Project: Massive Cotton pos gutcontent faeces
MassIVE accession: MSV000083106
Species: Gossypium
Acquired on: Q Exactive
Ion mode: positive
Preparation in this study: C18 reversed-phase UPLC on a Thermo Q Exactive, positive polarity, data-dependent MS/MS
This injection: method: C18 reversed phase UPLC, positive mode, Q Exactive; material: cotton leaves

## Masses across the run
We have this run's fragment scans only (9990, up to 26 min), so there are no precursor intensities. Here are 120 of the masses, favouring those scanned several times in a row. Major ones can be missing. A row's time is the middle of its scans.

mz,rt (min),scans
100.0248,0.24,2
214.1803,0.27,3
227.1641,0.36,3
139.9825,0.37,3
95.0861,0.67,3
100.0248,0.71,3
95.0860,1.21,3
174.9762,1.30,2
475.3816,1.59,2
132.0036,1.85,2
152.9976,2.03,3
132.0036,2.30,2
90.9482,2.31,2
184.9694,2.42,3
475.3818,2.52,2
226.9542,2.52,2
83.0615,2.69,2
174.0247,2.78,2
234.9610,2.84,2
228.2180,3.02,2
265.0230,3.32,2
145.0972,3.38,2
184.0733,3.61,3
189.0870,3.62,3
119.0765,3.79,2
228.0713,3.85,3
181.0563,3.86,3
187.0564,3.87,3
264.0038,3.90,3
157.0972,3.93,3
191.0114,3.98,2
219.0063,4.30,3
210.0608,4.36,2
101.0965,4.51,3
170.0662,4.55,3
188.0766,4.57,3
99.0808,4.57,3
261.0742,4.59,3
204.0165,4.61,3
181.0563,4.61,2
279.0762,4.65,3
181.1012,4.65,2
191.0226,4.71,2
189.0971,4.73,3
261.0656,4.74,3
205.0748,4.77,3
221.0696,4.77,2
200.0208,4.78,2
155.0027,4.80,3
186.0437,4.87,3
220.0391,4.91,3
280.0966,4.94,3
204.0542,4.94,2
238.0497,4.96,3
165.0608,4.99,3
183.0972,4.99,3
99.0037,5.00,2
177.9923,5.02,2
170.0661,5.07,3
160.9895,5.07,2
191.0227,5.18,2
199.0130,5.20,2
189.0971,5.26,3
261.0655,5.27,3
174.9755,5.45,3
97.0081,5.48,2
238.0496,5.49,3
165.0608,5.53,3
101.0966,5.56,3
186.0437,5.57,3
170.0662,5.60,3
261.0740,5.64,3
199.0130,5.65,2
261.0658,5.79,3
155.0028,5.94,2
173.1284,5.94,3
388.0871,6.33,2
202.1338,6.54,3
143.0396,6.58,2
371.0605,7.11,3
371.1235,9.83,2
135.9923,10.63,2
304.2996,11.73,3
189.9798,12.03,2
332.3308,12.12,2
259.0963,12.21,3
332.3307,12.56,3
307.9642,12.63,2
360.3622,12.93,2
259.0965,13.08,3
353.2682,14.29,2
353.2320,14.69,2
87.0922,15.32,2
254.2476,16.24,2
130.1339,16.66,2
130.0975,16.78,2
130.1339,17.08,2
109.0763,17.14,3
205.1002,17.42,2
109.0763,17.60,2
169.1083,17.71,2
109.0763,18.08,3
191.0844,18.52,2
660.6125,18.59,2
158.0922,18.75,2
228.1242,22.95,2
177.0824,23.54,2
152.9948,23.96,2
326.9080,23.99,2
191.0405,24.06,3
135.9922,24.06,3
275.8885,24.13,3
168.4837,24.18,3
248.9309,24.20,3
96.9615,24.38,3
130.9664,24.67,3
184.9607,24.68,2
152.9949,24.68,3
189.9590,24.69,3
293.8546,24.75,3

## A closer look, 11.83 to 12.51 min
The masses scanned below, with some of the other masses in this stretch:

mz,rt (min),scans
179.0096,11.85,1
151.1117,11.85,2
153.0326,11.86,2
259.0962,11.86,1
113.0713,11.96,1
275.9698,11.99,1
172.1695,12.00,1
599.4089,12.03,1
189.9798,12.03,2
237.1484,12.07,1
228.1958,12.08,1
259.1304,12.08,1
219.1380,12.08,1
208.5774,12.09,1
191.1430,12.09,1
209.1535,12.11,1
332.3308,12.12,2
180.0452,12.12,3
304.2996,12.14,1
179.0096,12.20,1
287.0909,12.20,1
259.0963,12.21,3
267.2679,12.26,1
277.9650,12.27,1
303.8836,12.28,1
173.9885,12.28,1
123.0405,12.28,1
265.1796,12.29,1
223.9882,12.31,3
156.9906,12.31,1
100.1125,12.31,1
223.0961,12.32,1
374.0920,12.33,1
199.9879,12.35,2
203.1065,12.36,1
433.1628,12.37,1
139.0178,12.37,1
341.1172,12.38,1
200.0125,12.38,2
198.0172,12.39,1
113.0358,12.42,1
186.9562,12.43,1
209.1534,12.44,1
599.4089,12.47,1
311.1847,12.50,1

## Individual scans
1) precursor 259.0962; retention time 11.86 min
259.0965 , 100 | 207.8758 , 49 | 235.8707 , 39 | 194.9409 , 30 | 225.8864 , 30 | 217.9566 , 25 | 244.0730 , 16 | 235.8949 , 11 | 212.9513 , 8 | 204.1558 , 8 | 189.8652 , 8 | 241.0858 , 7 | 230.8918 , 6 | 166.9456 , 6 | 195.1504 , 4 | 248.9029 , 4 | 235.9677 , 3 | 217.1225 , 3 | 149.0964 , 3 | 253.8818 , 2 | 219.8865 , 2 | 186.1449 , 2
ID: Ion formula probably C15H15O4+. This ion alone may not settle the call. Much of the strong signal is not assigned to this ion.

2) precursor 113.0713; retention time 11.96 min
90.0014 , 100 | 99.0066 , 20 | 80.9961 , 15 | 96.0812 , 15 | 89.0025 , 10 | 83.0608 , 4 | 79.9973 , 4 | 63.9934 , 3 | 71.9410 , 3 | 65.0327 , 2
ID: Ion formula probably C5H9N2O+. This spectrum alone may not be enough to confirm it. Much of the strong signal is not assigned to this ion.

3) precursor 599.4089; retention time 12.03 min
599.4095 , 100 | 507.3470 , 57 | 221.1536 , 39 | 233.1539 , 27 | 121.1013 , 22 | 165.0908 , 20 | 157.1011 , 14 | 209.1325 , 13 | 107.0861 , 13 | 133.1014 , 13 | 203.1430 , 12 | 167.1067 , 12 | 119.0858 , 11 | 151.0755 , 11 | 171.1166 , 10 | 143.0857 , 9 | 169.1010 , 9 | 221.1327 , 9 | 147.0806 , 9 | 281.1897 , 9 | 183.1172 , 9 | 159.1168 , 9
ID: The ion is C40H55O4+. Class: Prenol lipids.
Peak assignments:
  m/z 107.0861 C8H11+
  m/z 119.0858 C9H11+
  m/z 121.1013 C9H13+
  m/z 133.1014 C10H13+
  m/z 143.0857 C11H11+
  m/z 147.0806 C10H11O+
  m/z 151.0755 C9H11O2+
  m/z 157.1011 C12H13+
  m/z 159.1168 C12H15+
  m/z 165.0908 C10H13O2+
  m/z 167.1067 C10H15O2+
  m/z 169.1010 C13H13+
  m/z 171.1166 C13H15+
  m/z 183.1172 C14H15+
  m/z 203.1430 C14H19O+
  m/z 209.1325 C16H17+
  m/z 221.1327 C17H17+
  m/z 221.1536 C14H21O2+
  m/z 233.1539 C15H21O2+
  m/z 507.3470 C33H47O4+ (C7H8 lost)
  m/z 599.4095 C40H55O4+ precursor

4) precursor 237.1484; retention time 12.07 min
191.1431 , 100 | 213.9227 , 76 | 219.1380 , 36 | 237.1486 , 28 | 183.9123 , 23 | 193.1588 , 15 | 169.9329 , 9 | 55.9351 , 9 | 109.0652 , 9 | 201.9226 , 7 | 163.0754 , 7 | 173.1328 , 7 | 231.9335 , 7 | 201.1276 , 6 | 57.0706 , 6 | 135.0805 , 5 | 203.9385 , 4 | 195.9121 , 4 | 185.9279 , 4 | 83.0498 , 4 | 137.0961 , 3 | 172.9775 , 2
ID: Ion C14H21O3+, likely [M+H]+ of C14H20O3; structure open.
Peak assignments:
  m/z 57.0706 C4H9+ (C10H12O3 lost)
  m/z 109.0652 C7H9O+ (C7H12O2 lost)
  m/z 135.0805 C9H11O+ (C5H10O2 lost)
  m/z 163.0754 C10H11O2+ (C4H10O lost)
  m/z 173.1328 C13H17+ (CH2O2 + H2O lost)
  m/z 191.1431 C13H19O+ (CH2O2 lost)
  m/z 193.1588 C13H21O+ (CO2 lost)
  m/z 201.1276 C14H17O+ (2 H2O lost)
  m/z 219.1380 C14H19O2+ (H2O lost)
  m/z 237.1486 C14H21O3+ precursor

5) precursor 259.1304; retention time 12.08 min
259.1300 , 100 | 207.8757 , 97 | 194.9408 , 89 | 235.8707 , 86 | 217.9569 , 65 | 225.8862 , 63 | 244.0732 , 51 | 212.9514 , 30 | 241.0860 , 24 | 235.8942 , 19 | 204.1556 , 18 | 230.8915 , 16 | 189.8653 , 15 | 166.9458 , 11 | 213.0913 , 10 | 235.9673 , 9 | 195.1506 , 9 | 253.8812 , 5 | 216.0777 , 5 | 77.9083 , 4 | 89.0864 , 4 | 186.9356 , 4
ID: Elutes with scan 4, and the two masses fit one molecule, C14H20O3, as [M+H]+ there and [M+Na]+ here. That would make the ion C14H20NaO3+.

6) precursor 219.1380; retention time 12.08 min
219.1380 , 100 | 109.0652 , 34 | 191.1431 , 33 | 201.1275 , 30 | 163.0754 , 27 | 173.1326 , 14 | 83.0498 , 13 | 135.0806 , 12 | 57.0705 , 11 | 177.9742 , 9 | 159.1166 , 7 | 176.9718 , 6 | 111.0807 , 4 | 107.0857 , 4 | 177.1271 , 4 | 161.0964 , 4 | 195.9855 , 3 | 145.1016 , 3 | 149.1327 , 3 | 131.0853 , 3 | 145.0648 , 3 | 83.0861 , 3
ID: Comes out with scan 4, and the two masses fit one molecule, C14H20O3, as [M+H]+ there and [M+H-H2O]+ here. So this ion is probably C14H19O2+.
Peak assignments:
  m/z 57.0705 C4H9+ (C10H10O2 lost)
  m/z 83.0498 C5H7O+ (C9H12O lost)
  m/z 83.0861 C6H11+ (C8H8O2 lost)
  m/z 107.0857 C8H11+ (C6H8O2 lost)
  m/z 109.0652 C7H9O+ (C7H10O lost)
  m/z 111.0807 C7H11O+ (C7H8O lost)
  m/z 131.0853 C10H11+ (C4H8O2 lost)
  m/z 135.0806 C9H11O+ (C5H8O lost)
  m/z 145.0648 C10H9O+ (C4H10O lost)
  m/z 145.1016 C11H13+ (C3H6O2 lost)
  m/z 149.1327 C11H17+ (C3H2O2 lost)
  m/z 159.1166 C12H15+ (C2H4O2 lost)
  m/z 161.0964 C11H13O+ (C3H6O lost)
  m/z 163.0754 C10H11O2+ (C4H8 lost)
  m/z 173.1326 C13H17+ (CH2O2 lost)
  m/z 177.1271 C12H17O+ (C2H2O lost)
  m/z 191.1431 C13H19O+ (CO lost)
  m/z 201.1275 C14H17O+ (H2O lost)
  m/z 219.1380 C14H19O2+ precursor

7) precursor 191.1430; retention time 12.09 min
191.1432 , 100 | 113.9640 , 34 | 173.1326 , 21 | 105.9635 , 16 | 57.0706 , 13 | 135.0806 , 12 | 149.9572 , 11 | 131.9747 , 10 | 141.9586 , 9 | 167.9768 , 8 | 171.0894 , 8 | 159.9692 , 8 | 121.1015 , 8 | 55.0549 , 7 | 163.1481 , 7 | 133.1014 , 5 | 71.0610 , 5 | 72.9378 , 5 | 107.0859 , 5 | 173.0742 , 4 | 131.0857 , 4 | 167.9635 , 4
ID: Ion formula probably C13H19O+.

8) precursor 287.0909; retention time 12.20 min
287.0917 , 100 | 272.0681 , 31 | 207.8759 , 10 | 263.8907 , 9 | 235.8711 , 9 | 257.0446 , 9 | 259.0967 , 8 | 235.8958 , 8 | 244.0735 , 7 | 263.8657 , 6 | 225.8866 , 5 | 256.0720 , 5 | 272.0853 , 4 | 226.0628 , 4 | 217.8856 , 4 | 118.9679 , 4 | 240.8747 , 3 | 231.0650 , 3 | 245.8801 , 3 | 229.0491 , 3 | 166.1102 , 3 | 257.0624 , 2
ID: The ion is C16H15O5+.

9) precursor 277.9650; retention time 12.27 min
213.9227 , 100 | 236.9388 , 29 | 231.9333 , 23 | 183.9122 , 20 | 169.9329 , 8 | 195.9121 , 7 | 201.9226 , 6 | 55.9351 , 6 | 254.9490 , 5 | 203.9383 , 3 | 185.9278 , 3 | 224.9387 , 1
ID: Reads as inorganic or metal-containing ion.

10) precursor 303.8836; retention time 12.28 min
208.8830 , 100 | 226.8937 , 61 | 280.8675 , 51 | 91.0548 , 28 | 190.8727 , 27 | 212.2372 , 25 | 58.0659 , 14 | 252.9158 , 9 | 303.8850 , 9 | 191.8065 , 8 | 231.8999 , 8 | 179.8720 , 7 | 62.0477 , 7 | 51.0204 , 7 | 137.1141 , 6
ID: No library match. No confident formula. Small ions: 91.0548 C7H7+, 58.0659 C3H8N+.

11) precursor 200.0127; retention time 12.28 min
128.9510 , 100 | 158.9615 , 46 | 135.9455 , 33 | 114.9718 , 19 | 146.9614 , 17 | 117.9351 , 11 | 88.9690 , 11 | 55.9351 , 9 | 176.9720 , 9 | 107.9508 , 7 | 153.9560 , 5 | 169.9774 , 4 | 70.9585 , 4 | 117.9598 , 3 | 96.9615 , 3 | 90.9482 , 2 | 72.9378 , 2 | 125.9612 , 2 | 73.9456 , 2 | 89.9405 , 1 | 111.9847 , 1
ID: Reads as inorganic or metal-containing ion.

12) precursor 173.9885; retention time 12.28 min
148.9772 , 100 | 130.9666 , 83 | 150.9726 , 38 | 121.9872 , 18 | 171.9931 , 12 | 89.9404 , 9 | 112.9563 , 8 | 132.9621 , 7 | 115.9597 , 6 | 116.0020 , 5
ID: Reads as inorganic or metal-containing ion.

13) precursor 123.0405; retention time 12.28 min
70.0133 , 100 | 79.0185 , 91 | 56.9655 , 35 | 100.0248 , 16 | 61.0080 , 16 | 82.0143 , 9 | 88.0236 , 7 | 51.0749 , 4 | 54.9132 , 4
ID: Reads as magnesium adduct ion (MgC4H7N2O+).

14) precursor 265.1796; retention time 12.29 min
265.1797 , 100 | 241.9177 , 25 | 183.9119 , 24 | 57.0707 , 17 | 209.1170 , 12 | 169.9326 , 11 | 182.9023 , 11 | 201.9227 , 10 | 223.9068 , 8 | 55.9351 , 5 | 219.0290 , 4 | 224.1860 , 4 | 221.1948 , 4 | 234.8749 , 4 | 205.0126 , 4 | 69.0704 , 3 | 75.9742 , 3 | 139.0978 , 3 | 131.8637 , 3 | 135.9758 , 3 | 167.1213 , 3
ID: The ion is C16H25O3+. A better scan would help confirm this.

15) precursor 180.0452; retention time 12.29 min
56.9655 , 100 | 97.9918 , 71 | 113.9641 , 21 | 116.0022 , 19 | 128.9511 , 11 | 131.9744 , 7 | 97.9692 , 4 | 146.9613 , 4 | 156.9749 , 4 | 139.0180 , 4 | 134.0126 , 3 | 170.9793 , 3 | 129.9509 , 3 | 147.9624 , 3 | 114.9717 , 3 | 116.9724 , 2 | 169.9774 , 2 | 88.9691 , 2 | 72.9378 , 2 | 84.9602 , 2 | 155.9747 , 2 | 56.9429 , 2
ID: Reads as calcium adduct ion (CaC6H10N3O+).

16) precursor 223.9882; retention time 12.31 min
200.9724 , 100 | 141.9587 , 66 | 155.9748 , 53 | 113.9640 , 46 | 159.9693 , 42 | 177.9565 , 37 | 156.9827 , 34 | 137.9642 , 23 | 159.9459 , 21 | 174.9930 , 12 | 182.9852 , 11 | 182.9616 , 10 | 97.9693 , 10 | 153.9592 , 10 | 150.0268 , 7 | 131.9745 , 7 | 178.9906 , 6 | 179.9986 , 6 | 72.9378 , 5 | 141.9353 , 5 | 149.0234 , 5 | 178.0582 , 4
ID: Reads as inorganic or metal-containing ion.

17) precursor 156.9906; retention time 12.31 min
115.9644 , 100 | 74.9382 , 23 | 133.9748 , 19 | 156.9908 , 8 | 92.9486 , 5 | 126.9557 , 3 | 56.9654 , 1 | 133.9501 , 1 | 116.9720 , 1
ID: Reads as inorganic or metal-containing ion.

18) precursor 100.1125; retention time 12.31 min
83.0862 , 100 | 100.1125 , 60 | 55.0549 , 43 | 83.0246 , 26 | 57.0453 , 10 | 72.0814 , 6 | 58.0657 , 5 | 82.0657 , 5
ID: Ion formula probably C6H14N+. Class: Organonitrogen compounds.
Peak assignments:
  m/z 55.0549 C4H7+ (C2H7N lost)
  m/z 58.0657 C3H8N+ (C3H6 lost)
  m/z 72.0814 C4H10N+ (C2H4 lost)
  m/z 83.0862 C6H11+ (NH3 lost)
  m/z 100.1125 C6H14N+ precursor

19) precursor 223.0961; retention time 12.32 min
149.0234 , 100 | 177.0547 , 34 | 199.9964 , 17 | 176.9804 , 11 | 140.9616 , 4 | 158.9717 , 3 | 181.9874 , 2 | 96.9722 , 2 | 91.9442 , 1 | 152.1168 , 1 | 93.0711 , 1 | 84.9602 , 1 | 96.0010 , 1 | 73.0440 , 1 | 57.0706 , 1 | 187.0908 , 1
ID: Diethyl phthalate, CCOC(=O)c1ccccc1C(=O)OCC or a close isomer (C12H14O4, [M+H]+). Class: Benzene and substituted derivatives.
Peak assignments:
  m/z 149.0234 C8H5O3+ (C4H10O lost)
  m/z 177.0547 C10H9O3+ (C2H6O lost)
Structure candidates for C12H14O4 [M+H]+, most likely first:
  Diethyl phthalate, CCOC(=O)c1ccccc1C(=O)OCC, p=0.48
  not listed, p=0.52

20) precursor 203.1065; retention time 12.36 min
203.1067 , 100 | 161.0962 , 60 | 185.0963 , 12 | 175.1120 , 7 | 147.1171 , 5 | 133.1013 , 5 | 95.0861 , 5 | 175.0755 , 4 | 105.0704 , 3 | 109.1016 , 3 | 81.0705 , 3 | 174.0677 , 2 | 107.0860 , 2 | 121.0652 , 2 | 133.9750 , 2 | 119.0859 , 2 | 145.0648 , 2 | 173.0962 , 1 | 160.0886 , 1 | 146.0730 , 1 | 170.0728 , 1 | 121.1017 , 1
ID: The ion is C13H15O2+.
Peak assignments:
  m/z 81.0705 C6H9+ (C7H6O2 lost)
  m/z 95.0861 C7H11+ (C6H4O2 lost)
  m/z 105.0704 C8H9+ (C5H6O2 lost)
  m/z 133.1013 C10H13+ (C3H2O2 lost)
  m/z 147.1171 C11H15+ (C2O2 lost)
  m/z 161.0962 C11H13O+ (C2H2O lost)
  m/z 175.0755 C11H11O2+ (C2H4 lost)
  m/z 175.1120 C12H15O+ (CO lost)
  m/z 185.0963 C13H13O+ (H2O lost)
  m/z 203.1067 C13H15O2+ precursor

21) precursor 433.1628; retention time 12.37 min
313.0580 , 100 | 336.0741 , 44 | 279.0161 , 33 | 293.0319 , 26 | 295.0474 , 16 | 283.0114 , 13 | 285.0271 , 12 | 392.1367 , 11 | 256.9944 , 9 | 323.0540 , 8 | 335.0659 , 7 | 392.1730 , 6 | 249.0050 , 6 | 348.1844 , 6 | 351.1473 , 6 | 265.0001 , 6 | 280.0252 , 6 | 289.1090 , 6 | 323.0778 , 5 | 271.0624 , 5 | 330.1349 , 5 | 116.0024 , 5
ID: Reads as iron adduct ion (FeC17H33N2O7+).

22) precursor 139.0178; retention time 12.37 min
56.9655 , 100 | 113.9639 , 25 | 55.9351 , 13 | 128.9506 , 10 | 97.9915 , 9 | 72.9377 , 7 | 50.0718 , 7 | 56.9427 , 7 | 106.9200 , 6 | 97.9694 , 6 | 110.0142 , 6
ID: Reads as inorganic or metal-containing ion.

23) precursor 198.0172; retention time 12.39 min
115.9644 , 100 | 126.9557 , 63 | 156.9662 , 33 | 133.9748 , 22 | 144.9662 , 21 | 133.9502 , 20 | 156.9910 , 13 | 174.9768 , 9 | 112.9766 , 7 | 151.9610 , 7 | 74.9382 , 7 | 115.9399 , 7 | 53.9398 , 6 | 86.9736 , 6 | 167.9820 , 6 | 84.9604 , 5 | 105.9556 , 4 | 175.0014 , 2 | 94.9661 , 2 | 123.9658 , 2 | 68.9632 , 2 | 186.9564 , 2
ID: Reads as inorganic or metal-containing ion.

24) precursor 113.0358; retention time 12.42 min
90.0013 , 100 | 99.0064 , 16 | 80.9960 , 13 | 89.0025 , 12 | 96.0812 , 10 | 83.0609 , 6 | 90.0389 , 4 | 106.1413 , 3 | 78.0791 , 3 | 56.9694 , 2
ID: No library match. No confident formula.

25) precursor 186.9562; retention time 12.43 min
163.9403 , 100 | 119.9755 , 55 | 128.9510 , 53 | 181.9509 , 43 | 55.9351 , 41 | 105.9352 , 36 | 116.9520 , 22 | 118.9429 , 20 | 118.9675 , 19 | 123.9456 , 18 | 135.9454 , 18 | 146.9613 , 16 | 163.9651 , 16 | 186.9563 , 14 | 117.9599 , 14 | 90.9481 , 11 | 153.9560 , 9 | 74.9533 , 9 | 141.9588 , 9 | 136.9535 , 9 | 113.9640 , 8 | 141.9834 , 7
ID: Reads as inorganic or metal-containing ion.

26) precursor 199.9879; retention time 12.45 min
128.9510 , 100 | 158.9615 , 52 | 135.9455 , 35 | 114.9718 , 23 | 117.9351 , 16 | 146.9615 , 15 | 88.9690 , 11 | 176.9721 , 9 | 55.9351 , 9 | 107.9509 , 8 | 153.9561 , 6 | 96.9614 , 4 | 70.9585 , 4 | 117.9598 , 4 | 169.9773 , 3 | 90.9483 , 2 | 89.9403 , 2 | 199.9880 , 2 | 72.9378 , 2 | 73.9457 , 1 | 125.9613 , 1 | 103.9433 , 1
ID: Reads as inorganic or metal-containing ion.

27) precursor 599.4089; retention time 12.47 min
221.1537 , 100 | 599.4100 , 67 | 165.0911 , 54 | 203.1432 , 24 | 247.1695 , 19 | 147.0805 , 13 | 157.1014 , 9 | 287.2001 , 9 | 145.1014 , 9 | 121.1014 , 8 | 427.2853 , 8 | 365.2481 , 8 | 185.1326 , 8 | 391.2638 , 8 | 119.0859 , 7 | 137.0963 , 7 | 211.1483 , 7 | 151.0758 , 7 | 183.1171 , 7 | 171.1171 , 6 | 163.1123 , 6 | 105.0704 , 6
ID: Ion formula probably C40H55O4+.
Peak assignments:
  m/z 105.0704 C8H9+
  m/z 119.0859 C9H11+
  m/z 121.1014 C9H13+
  m/z 137.0963 C9H13O+
  m/z 145.1014 C11H13+
  m/z 147.0805 C10H11O+
  m/z 151.0758 C9H11O2+
  m/z 157.1014 C12H13+
  m/z 163.1123 C11H15O+
  m/z 165.0911 C10H13O2+
  m/z 171.1171 C13H15+
  m/z 183.1171 C14H15+
  m/z 185.1326 C14H17+
  m/z 203.1432 C14H19O+
  m/z 211.1483 C16H19+
  m/z 221.1537 C14H21O2+
  m/z 247.1695 C16H23O2+
  m/z 365.2481 C25H33O2+
  m/z 391.2638 C27H35O2+
  m/z 427.2853 C27H39O4+ (C13H16 lost)
  m/z 599.4100 C40H55O4+ precursor

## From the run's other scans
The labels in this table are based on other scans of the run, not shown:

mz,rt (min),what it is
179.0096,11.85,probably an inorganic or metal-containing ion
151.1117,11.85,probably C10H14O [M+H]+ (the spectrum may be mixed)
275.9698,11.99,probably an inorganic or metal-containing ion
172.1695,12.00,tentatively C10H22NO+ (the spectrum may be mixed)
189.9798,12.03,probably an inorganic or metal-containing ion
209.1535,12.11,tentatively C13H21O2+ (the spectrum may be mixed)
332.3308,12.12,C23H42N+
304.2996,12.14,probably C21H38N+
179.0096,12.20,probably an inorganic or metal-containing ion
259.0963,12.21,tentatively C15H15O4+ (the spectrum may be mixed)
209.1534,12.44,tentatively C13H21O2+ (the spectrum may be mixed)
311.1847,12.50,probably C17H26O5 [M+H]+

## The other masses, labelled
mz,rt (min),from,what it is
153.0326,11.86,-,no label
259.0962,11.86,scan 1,tentatively C15H15O4+ (the spectrum may be mixed)
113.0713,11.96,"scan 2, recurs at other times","tentatively C5H9N2O+ (the spectrum may be mixed) (perhaps background, or a peak's tail)"
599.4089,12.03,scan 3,C40H55O4+
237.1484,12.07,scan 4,probably C14H20O3 [M+H]+
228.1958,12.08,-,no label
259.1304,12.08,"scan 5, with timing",probably [M+Na]+ of the molecule that gives 237.1484 (C14H20O3)
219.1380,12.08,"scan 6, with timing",probably [M+H-H2O]+ of the molecule that gives 237.1484 (C14H20O3)
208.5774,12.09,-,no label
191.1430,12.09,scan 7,tentatively C13H19O+
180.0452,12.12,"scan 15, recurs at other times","probably a calcium adduct ion (perhaps background, or a peak's tail)"
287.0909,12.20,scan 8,probably C16H15O5+
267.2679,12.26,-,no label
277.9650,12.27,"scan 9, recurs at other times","probably an inorganic or metal-containing ion (perhaps background, or a peak's tail)"
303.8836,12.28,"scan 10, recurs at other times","no label (perhaps background, or a peak's tail)"
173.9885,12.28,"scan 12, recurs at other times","probably an inorganic or metal-containing ion (perhaps background, or a peak's tail)"
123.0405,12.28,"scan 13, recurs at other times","probably a magnesium adduct ion (perhaps background, or a peak's tail)"
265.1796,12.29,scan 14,probably C16H25O3+
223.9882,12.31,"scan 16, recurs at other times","probably an inorganic or metal-containing ion (perhaps background, or a peak's tail)"
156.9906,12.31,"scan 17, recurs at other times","probably an inorganic or metal-containing ion (perhaps background, or a peak's tail)"
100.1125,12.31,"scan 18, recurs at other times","tentatively C6H14N+ (perhaps background, or a peak's tail)"
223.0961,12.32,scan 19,"Diethyl phthalate or an isomer, C12H14O4 [M+H]+, usually a lab contaminant"
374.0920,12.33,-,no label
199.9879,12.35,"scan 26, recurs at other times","probably an inorganic or metal-containing ion (perhaps background, or a peak's tail)"
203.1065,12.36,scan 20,C13H15O2+
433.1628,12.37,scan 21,probably an iron adduct ion
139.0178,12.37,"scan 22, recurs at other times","probably an inorganic or metal-containing ion (perhaps background, or a peak's tail)"
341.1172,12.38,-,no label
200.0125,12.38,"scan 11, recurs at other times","probably an inorganic or metal-containing ion (perhaps background, or a peak's tail)"
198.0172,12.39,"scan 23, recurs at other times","probably an inorganic or metal-containing ion (perhaps background, or a peak's tail)"
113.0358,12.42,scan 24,no label
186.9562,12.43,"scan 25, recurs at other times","probably an inorganic or metal-containing ion (perhaps background, or a peak's tail)"
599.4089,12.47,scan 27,tentatively C40H55O4+

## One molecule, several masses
- At 12.07 min, 3 masses probably come from one molecule, C14H20O3: 237.1484 [M+H]+, 259.1304 [M+Na]+ and 219.1380 [M+H-H2O]+.